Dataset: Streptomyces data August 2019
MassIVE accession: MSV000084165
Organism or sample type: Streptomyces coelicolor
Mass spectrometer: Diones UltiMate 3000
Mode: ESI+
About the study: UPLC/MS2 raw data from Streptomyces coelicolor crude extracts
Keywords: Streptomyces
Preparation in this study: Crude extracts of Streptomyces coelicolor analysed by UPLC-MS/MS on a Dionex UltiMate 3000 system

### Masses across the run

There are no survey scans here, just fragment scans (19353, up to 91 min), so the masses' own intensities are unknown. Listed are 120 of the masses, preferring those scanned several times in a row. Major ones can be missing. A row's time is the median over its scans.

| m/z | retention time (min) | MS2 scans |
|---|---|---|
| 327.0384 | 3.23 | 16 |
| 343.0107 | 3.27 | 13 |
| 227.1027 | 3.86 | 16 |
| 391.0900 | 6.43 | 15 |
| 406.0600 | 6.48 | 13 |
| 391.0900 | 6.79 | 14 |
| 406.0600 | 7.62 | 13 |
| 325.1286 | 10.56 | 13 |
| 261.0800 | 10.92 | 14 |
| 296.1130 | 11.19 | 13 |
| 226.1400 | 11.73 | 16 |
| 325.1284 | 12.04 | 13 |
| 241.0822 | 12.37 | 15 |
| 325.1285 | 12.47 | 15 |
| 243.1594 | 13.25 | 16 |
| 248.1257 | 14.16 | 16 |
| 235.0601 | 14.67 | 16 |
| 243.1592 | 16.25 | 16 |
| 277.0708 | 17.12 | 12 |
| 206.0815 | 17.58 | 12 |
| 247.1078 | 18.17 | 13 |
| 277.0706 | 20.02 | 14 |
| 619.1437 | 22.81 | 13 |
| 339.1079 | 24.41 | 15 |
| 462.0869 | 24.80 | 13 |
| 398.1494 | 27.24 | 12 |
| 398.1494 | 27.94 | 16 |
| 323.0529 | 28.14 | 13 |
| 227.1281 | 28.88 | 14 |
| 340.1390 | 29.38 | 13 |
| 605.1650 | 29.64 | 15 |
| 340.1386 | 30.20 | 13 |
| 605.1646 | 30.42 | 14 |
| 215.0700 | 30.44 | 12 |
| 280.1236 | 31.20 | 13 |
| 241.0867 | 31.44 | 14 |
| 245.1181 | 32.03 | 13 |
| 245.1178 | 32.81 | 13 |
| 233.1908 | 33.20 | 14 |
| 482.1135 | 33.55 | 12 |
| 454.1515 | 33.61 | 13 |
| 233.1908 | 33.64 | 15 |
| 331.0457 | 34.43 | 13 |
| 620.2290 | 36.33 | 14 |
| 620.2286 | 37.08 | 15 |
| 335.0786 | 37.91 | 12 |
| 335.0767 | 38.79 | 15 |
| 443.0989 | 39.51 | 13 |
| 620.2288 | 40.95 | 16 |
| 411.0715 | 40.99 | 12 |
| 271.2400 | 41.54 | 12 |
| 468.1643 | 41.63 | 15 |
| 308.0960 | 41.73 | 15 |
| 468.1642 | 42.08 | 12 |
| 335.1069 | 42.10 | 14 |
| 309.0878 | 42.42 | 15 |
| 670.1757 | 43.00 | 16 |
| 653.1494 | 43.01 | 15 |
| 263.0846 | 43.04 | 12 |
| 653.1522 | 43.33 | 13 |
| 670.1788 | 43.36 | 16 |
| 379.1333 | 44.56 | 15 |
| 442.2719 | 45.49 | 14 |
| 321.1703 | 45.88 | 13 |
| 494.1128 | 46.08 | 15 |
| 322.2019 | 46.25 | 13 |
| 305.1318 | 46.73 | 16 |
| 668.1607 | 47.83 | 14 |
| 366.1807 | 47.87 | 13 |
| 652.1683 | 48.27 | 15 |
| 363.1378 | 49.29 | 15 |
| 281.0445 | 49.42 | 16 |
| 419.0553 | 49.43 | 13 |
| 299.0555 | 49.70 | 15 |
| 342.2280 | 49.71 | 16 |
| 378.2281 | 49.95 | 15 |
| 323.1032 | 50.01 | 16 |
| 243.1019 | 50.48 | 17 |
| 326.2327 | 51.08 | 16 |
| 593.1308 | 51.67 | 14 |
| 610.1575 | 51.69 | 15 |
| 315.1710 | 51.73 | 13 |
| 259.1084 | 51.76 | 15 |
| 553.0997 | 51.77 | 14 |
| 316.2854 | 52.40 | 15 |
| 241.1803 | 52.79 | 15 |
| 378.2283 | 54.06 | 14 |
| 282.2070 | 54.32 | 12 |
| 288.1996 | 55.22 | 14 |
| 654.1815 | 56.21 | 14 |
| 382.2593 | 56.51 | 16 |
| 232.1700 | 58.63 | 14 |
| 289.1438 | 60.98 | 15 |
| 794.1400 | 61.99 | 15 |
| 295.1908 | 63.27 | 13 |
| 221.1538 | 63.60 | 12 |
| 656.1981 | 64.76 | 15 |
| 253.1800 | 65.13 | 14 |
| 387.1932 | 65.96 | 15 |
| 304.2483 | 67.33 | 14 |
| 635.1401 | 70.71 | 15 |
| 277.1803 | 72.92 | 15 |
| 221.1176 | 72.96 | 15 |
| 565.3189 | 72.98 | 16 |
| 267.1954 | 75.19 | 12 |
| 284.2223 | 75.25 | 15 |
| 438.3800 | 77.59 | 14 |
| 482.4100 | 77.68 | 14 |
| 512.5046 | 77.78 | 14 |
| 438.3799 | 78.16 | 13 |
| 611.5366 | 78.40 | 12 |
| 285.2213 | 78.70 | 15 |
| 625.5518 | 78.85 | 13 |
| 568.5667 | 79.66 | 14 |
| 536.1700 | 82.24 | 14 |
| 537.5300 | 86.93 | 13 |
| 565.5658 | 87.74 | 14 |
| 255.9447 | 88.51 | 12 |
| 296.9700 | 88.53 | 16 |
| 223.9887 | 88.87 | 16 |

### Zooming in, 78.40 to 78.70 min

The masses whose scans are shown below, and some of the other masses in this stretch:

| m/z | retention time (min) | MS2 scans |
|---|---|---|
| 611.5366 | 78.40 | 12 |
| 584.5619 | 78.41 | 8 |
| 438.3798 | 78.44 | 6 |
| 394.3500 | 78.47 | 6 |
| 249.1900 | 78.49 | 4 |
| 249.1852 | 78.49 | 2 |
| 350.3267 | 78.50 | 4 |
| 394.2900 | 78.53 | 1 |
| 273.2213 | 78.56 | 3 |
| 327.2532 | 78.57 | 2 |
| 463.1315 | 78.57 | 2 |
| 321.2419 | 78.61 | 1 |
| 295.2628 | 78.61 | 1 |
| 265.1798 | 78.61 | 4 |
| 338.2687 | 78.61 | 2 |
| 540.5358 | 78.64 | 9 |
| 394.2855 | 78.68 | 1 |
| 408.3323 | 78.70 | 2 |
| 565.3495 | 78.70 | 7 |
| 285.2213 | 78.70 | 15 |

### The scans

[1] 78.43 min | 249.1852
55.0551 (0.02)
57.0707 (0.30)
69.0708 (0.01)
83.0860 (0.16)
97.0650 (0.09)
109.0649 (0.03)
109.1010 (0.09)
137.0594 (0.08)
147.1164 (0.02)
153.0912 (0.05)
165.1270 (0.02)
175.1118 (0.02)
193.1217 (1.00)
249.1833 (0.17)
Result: The ion is C16H25O2+. Estimated probability 1.00.
Peak assignments:
- 57.0707 C4H9+
- 83.0860 C6H11+
- 97.0650 C6H9O+
- 109.1010 C8H13+
- 137.0594 C8H9O2+
- 153.0912 C9H13O2+
- 193.1217 C12H17O2+
- 249.1833 C16H25O2+ precursor

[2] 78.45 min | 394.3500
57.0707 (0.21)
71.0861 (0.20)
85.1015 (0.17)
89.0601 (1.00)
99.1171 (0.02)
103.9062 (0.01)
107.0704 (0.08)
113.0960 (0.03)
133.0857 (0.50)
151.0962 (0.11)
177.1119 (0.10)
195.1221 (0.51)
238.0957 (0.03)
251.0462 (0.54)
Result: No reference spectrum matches. Formula: undetermined. Low-mass fragments fit 107.0704 C4H11O3+, 89.0601 C4H9O2+, 85.1015 C6H13+, 71.0861 C5H11+. Commonly read as 89.0601 (polyethylene glycol unit), though other structures fit.

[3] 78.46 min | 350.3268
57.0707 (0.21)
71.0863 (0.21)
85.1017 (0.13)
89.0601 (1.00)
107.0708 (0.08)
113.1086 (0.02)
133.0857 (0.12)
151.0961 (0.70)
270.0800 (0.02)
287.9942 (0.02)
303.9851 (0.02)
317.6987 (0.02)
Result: Tentatively 2-[2-(2-tridecoxyethoxy)ethoxy]ethanol, CCCCCCCCCCCCCOCCOCCOCCO or a related isomer (C19H40O4, [M+NH4]+). Estimated probability 0.58. Class: Organooxygen compounds.
Peak assignments:
- 57.0707 C4H9+
- 71.0863 C5H11+
- 85.1017 C6H13+
- 107.0708 C4H11O3+
- 151.0961 C6H15O4+

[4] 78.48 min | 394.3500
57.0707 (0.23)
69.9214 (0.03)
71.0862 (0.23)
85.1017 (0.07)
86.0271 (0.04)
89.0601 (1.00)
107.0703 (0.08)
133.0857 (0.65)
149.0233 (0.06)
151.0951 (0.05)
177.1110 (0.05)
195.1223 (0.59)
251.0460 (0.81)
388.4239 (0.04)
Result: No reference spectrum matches. Formula: undetermined. Low-mass fragments fit 107.0703 C4H11O3+, 89.0601 C4H9O2+, 85.1017 C6H13+, 71.0862 C5H11+. Commonly read as 89.0601 (polyethylene glycol unit), though other structures fit.

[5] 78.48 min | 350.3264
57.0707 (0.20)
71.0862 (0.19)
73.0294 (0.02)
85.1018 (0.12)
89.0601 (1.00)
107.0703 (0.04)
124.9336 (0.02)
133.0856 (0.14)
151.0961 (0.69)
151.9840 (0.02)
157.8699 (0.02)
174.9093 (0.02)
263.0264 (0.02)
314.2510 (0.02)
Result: Tentatively 2-[2-(2-tridecoxyethoxy)ethoxy]ethanol, CCCCCCCCCCCCCOCCOCCOCCO or a related isomer (C19H40O4, [M+NH4]+). Estimated probability 0.58.
Peak assignments:
- 57.0707 C4H9+
- 71.0862 C5H11+
- 85.1018 C6H13+
- 151.0961 C6H15O4+

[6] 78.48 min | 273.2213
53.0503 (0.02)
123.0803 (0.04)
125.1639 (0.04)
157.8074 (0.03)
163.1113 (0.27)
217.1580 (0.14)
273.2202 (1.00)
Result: Best ion formula, uncertain: C19H29O+. Estimated probability 0.86.
Candidates for C19H28O [M+H]+, with the chance of each:
- 2,4-ditert-butylspiro[5.5]undeca-1,4,9-trien-3-one, CC(C)(C)C1=CC2(C=C(C(C)(C)C)C1=O)CC=CCC2, p=0.07
- COC1=CCC2=C(CCC3C2CCC2(C)CCCC32)C1 (in silico), p=0.05
- something else, p=0.88
Peak assignments:
- 123.0803 C8H11O+
- 163.1113 C11H15O+
- 217.1580 C15H21O+
- 273.2202 C19H29O+ precursor

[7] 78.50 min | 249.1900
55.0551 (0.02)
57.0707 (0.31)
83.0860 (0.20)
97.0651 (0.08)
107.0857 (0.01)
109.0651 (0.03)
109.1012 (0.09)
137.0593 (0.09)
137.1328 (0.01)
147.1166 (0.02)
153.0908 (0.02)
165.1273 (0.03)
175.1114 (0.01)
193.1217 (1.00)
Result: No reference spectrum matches. Formula: undetermined. Low-mass fragments fit 57.0707 C4H9+.

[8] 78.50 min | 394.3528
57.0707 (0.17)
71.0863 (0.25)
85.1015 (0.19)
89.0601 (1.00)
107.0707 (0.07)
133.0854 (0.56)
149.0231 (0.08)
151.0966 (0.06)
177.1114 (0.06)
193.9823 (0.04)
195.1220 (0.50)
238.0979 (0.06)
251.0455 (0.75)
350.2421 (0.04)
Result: C21H48NO5+; most likely C21H44O5 as [M+NH4]+. No structure assigned. This scan alone may not settle the call. Estimated probability 0.91.
Candidates for C21H44O5 [M+NH4]+, with the chance of each:
- 2-[2-[2-(2-tridecoxyethoxy)ethoxy]ethoxy]ethanol, CCCCCCCCCCCCCOCCOCCOCCOCCO, p=0.12
- 2-[2-[2-(2-tridecan-7-yloxyethoxy)ethoxy]ethoxy]ethanol, CCCCCCC(CCCCCC)OCCOCCOCCOCCO, p=0.06
- CCCCCCCCCCCC(C)OCCOCCOCCOCCO (in silico), p=0.04
- something else, p=0.78
Peak assignments:
- 57.0707 C4H9+
- 71.0863 C5H11+
- 85.1015 C6H13+
- 107.0707 C4H11O3+
- 151.0966 C6H15O4+
- 195.1220 C8H19O5+

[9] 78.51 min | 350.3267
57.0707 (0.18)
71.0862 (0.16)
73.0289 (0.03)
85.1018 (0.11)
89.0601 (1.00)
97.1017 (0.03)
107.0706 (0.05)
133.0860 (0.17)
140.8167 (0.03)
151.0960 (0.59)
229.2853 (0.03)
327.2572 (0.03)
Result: Tentatively 2-[2-(2-tridecoxyethoxy)ethoxy]ethanol, CCCCCCCCCCCCCOCCOCCOCCO or a related isomer (C19H40O4, [M+NH4]+). Estimated probability 0.57. Class: Organooxygen compounds.
Peak assignments:
- 57.0707 C4H9+
- 71.0862 C5H11+
- 85.1018 C6H13+
- 107.0706 C4H11O3+
- 151.0960 C6H15O4+

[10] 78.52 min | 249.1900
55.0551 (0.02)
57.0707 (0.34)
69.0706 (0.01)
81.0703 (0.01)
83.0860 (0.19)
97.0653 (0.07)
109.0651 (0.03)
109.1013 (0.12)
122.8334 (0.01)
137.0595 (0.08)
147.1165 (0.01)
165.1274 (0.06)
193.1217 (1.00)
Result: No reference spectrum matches. Formula: undetermined.

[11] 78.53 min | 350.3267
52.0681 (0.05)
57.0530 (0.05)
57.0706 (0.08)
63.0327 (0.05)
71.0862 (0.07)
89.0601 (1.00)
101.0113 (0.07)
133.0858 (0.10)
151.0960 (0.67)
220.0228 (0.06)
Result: C19H44NO4+; most likely C19H40O4 as [M+NH4]+. No structure assigned. Estimated probability 0.93. Class: Organooxygen compounds.
Candidates for C19H40O4 [M+NH4]+, with the chance of each:
- 2-[2-(2-tridecoxyethoxy)ethoxy]ethanol, CCCCCCCCCCCCCOCCOCCOCCO, p=0.50
- 2-[2-(2-tridecan-2-yloxyethoxy)ethoxy]ethanol, CCCCCCCCCCCC(C)OCCOCCOCCO, p=0.09
- something else, p=0.41
Peak assignments:
- 57.0706 C4H9+
- 71.0862 C5H11+
- 151.0960 C6H15O4+

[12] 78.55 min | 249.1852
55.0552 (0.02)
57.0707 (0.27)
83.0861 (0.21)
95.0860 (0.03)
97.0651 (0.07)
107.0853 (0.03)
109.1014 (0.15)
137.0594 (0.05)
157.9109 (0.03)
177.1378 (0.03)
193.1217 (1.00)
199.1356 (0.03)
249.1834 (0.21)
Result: C16H25O2+; most likely C16H24O2 as [M+H]+. No structure assigned. Estimated probability 0.95.
Peak assignments:
- 57.0707 C4H9+
- 83.0861 C6H11+
- 97.0651 C6H9O+
- 109.1014 C8H13+
- 137.0594 C8H9O2+
- 193.1217 C12H17O2+
- 249.1834 C16H25O2+ precursor

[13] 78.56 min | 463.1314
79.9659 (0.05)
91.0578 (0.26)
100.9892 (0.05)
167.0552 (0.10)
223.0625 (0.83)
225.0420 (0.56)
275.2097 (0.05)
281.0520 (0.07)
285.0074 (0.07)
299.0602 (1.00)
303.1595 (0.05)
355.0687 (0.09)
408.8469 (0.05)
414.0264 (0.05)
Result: Reads as siloxane background ion. Estimated probability 0.99.

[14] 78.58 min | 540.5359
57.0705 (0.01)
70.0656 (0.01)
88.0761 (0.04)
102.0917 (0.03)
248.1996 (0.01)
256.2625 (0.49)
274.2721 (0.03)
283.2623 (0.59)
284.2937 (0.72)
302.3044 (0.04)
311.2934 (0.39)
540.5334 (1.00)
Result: The ion is C34H70NO3+. Estimated probability 0.99.
Peak assignments:
- 88.0761 C4H10NO+
- 256.2625 C16H34NO+
- 283.2623 C18H35O2+
- 284.2937 C18H38NO+
- 302.3044 C18H40NO2+
- 311.2934 C20H39O2+
- 540.5334 C34H70NO3+ precursor

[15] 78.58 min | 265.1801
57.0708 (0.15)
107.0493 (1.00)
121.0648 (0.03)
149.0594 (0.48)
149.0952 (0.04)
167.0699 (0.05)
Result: C16H25O3+; most likely C16H24O3 as [M+H]+. No structure assigned. Estimated probability 0.98.
Candidates for C16H24O3 [M+H]+, with the chance of each:
- CCCCCCCOC(=O)CCc1ccc(O)cc1 (in silico), p=0.07
- propyl 3-(3-tert-butyl-4-hydroxyphenyl)propanoate, CCCOC(=O)CCc1ccc(O)c(C(C)(C)C)c1, p=0.04
- something else, p=0.89
Peak assignments:
- 57.0708 C4H9+
- 107.0493 C7H7O+
- 149.0594 C9H9O2+
- 149.0952 C10H13O+
- 167.0699 C9H11O3+

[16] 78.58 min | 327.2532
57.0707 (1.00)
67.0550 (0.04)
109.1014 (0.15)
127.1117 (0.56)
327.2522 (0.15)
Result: Best ion formula, uncertain: C19H35O4+.
Peak assignments:
- 57.0707 C4H9+
- 67.0550 C5H7+
- 109.1014 C8H13+
- 127.1117 C8H15O+
- 327.2522 C19H35O4+ precursor

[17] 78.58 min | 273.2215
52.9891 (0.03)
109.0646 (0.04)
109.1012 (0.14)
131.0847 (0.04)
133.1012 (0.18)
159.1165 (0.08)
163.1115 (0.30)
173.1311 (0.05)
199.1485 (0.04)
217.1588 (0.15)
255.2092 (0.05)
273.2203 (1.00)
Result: Best ion formula, uncertain: C19H29O+. Estimated probability 0.80.
Peak assignments:
- 109.0646 C7H9O+
- 109.1012 C8H13+
- 131.0847 C10H11+
- 133.1012 C10H13+
- 159.1165 C12H15+
- 163.1115 C11H15O+
- 199.1485 C15H19+
- 217.1588 C15H21O+
- 255.2092 C19H27+
- 273.2203 C19H29O+ precursor

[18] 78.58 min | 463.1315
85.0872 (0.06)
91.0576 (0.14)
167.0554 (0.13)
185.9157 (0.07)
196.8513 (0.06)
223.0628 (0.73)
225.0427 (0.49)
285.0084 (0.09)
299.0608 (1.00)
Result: Reads as siloxane background ion. Estimated probability 0.99.

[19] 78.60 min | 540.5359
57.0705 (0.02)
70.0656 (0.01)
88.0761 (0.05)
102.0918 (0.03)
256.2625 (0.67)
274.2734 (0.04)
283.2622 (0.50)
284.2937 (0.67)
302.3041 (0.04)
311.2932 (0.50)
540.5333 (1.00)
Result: The ion is C34H70NO3+. Estimated probability 0.99.
Peak assignments:
- 88.0761 C4H10NO+
- 102.0918 C5H12NO+
- 256.2625 C16H34NO+
- 274.2734 C16H36NO2+
- 283.2622 C18H35O2+
- 284.2937 C18H38NO+
- 302.3041 C18H40NO2+
- 311.2932 C20H39O2+
- 540.5333 C34H70NO3+ precursor

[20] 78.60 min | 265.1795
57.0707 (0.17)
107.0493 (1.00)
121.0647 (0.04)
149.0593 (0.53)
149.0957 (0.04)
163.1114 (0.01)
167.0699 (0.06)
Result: The ion is C16H25O3+. Estimated probability 1.00.
Peak assignments:
- 57.0707 C4H9+
- 107.0493 C7H7O+
- 149.0593 C9H9O2+
- 149.0957 C10H13O+
- 167.0699 C9H11O3+

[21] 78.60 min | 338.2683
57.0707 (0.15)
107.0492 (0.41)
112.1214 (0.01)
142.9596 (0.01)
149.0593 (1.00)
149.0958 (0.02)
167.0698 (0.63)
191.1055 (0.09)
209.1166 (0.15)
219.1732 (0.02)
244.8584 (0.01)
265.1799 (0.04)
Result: C20H36NO3+; most likely C20H32O3 as [M+NH4]+. No structure assigned. Estimated probability 0.98.
Candidates for C20H32O3 [M+NH4]+, with the chance of each:
- propyl 3-(3,5-ditert-butyl-4-hydroxyphenyl)propanoate, CCCOC(=O)CCc1cc(C(C)(C)C)c(O)c(C(C)(C)C)c1, p=0.10
- something else, p=0.90
Peak assignments:
- 57.0707 C4H9+
- 107.0492 C7H7O+
- 149.0593 C9H9O2+
- 167.0698 C9H11O3+
- 209.1166 C12H17O3+

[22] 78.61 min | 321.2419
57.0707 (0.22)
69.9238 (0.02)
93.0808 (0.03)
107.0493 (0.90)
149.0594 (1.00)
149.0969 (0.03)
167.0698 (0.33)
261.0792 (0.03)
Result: Comes out with scan 21, and together they fit one molecule, C20H32O3, as [M+NH4]+ there and [M+H]+ here. The ion is then C20H33O3+.
Peak assignments:
- 57.0707 C4H9+
- 107.0493 C7H7O+
- 149.0594 C9H9O2+
- 167.0698 C9H11O3+

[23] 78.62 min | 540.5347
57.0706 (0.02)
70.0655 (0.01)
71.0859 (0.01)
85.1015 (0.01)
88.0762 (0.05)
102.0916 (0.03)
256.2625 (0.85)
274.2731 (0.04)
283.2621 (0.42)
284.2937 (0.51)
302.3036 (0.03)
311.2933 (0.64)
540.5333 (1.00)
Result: The ion is C34H70NO3+. Estimated probability 0.99.
Peak assignments:
- 88.0762 C4H10NO+
- 256.2625 C16H34NO+
- 274.2731 C16H36NO2+
- 283.2621 C18H35O2+
- 284.2937 C18H38NO+
- 311.2933 C20H39O2+
- 540.5333 C34H70NO3+ precursor

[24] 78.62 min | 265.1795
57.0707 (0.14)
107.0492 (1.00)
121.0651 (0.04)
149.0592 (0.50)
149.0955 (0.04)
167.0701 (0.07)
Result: C16H25O3+; most likely C16H24O3 as [M+H]+. No structure assigned. Estimated probability 0.98.
Candidates for C16H24O3 [M+H]+, with the chance of each:
- CCCCCCCOC(=O)CCc1ccc(O)cc1 (in silico), p=0.07
- propyl 3-(3-tert-butyl-4-hydroxyphenyl)propanoate, CCCOC(=O)CCc1ccc(O)c(C(C)(C)C)c1, p=0.04
- something else, p=0.89
Peak assignments:
- 57.0707 C4H9+
- 107.0492 C7H7O+
- 149.0592 C9H9O2+
- 149.0955 C10H13O+
- 167.0701 C9H11O3+

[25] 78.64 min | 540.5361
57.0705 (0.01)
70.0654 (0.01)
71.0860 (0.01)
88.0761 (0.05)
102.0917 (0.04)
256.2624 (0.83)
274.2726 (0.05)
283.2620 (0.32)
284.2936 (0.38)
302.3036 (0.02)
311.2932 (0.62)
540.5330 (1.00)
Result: The ion is C34H70NO3+. Estimated probability 0.99.
Peak assignments:
- 88.0761 C4H10NO+
- 102.0917 C5H12NO+
- 256.2624 C16H34NO+
- 274.2726 C16H36NO2+
- 283.2620 C18H35O2+
- 284.2936 C18H38NO+
- 311.2932 C20H39O2+
- 540.5330 C34H70NO3+ precursor

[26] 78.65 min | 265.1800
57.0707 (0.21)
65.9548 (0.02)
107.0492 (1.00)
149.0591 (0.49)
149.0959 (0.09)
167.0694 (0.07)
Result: The ion is C16H25O3+. Estimated probability 1.00.
Peak assignments:
- 57.0707 C4H9+
- 107.0492 C7H7O+
- 149.0591 C9H9O2+
- 149.0959 C10H13O+
- 167.0694 C9H11O3+

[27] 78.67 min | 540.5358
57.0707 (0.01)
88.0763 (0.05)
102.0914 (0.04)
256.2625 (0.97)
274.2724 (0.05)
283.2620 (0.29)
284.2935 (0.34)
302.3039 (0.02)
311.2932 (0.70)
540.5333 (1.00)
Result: The ion is C34H70NO3+. Estimated probability 0.99.
Peak assignments:
- 88.0763 C4H10NO+
- 102.0914 C5H12NO+
- 256.2625 C16H34NO+
- 274.2724 C16H36NO2+
- 283.2620 C18H35O2+
- 284.2935 C18H38NO+
- 311.2932 C20H39O2+
- 540.5333 C34H70NO3+ precursor

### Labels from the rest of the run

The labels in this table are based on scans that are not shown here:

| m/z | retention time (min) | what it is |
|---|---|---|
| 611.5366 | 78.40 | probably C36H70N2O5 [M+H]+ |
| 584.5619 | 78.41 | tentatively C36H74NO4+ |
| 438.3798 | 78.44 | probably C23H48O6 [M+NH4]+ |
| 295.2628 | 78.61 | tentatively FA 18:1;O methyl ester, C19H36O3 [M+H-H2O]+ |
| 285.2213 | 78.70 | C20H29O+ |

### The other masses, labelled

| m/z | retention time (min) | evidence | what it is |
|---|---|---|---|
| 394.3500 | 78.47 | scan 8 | probably C21H44O5 [M+NH4]+ |
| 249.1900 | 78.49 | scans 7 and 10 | unassigned |
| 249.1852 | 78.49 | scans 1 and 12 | probably C16H24O2 [M+H]+ |
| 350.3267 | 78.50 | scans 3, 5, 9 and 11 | tentatively 2-[2-(2-tridecoxyethoxy)ethoxy]ethanol or an isomer, C19H40O4 [M+NH4]+, usually a lab contaminant |
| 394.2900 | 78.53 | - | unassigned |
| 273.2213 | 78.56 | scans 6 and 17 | tentatively C19H29O+ |
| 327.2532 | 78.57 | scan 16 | tentatively C19H35O4+ |
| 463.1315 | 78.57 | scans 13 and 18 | probably a siloxane background ion |
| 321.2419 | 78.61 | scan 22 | probably C20H32O3 [M+H]+ |
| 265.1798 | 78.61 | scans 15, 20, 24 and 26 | probably C16H24O3 [M+H]+ |
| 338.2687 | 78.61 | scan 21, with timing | probably [M+NH4]+ of the molecule that gives 321.2419 (C20H32O3) |
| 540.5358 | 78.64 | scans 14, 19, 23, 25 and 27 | C34H70NO3+ |
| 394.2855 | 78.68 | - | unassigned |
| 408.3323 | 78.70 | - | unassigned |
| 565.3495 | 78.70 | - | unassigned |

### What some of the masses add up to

- At 78.61 min, 2 masses probably come from one molecule, C20H32O3: 321.2419 [M+H]+ and 338.2687 [M+NH4]+.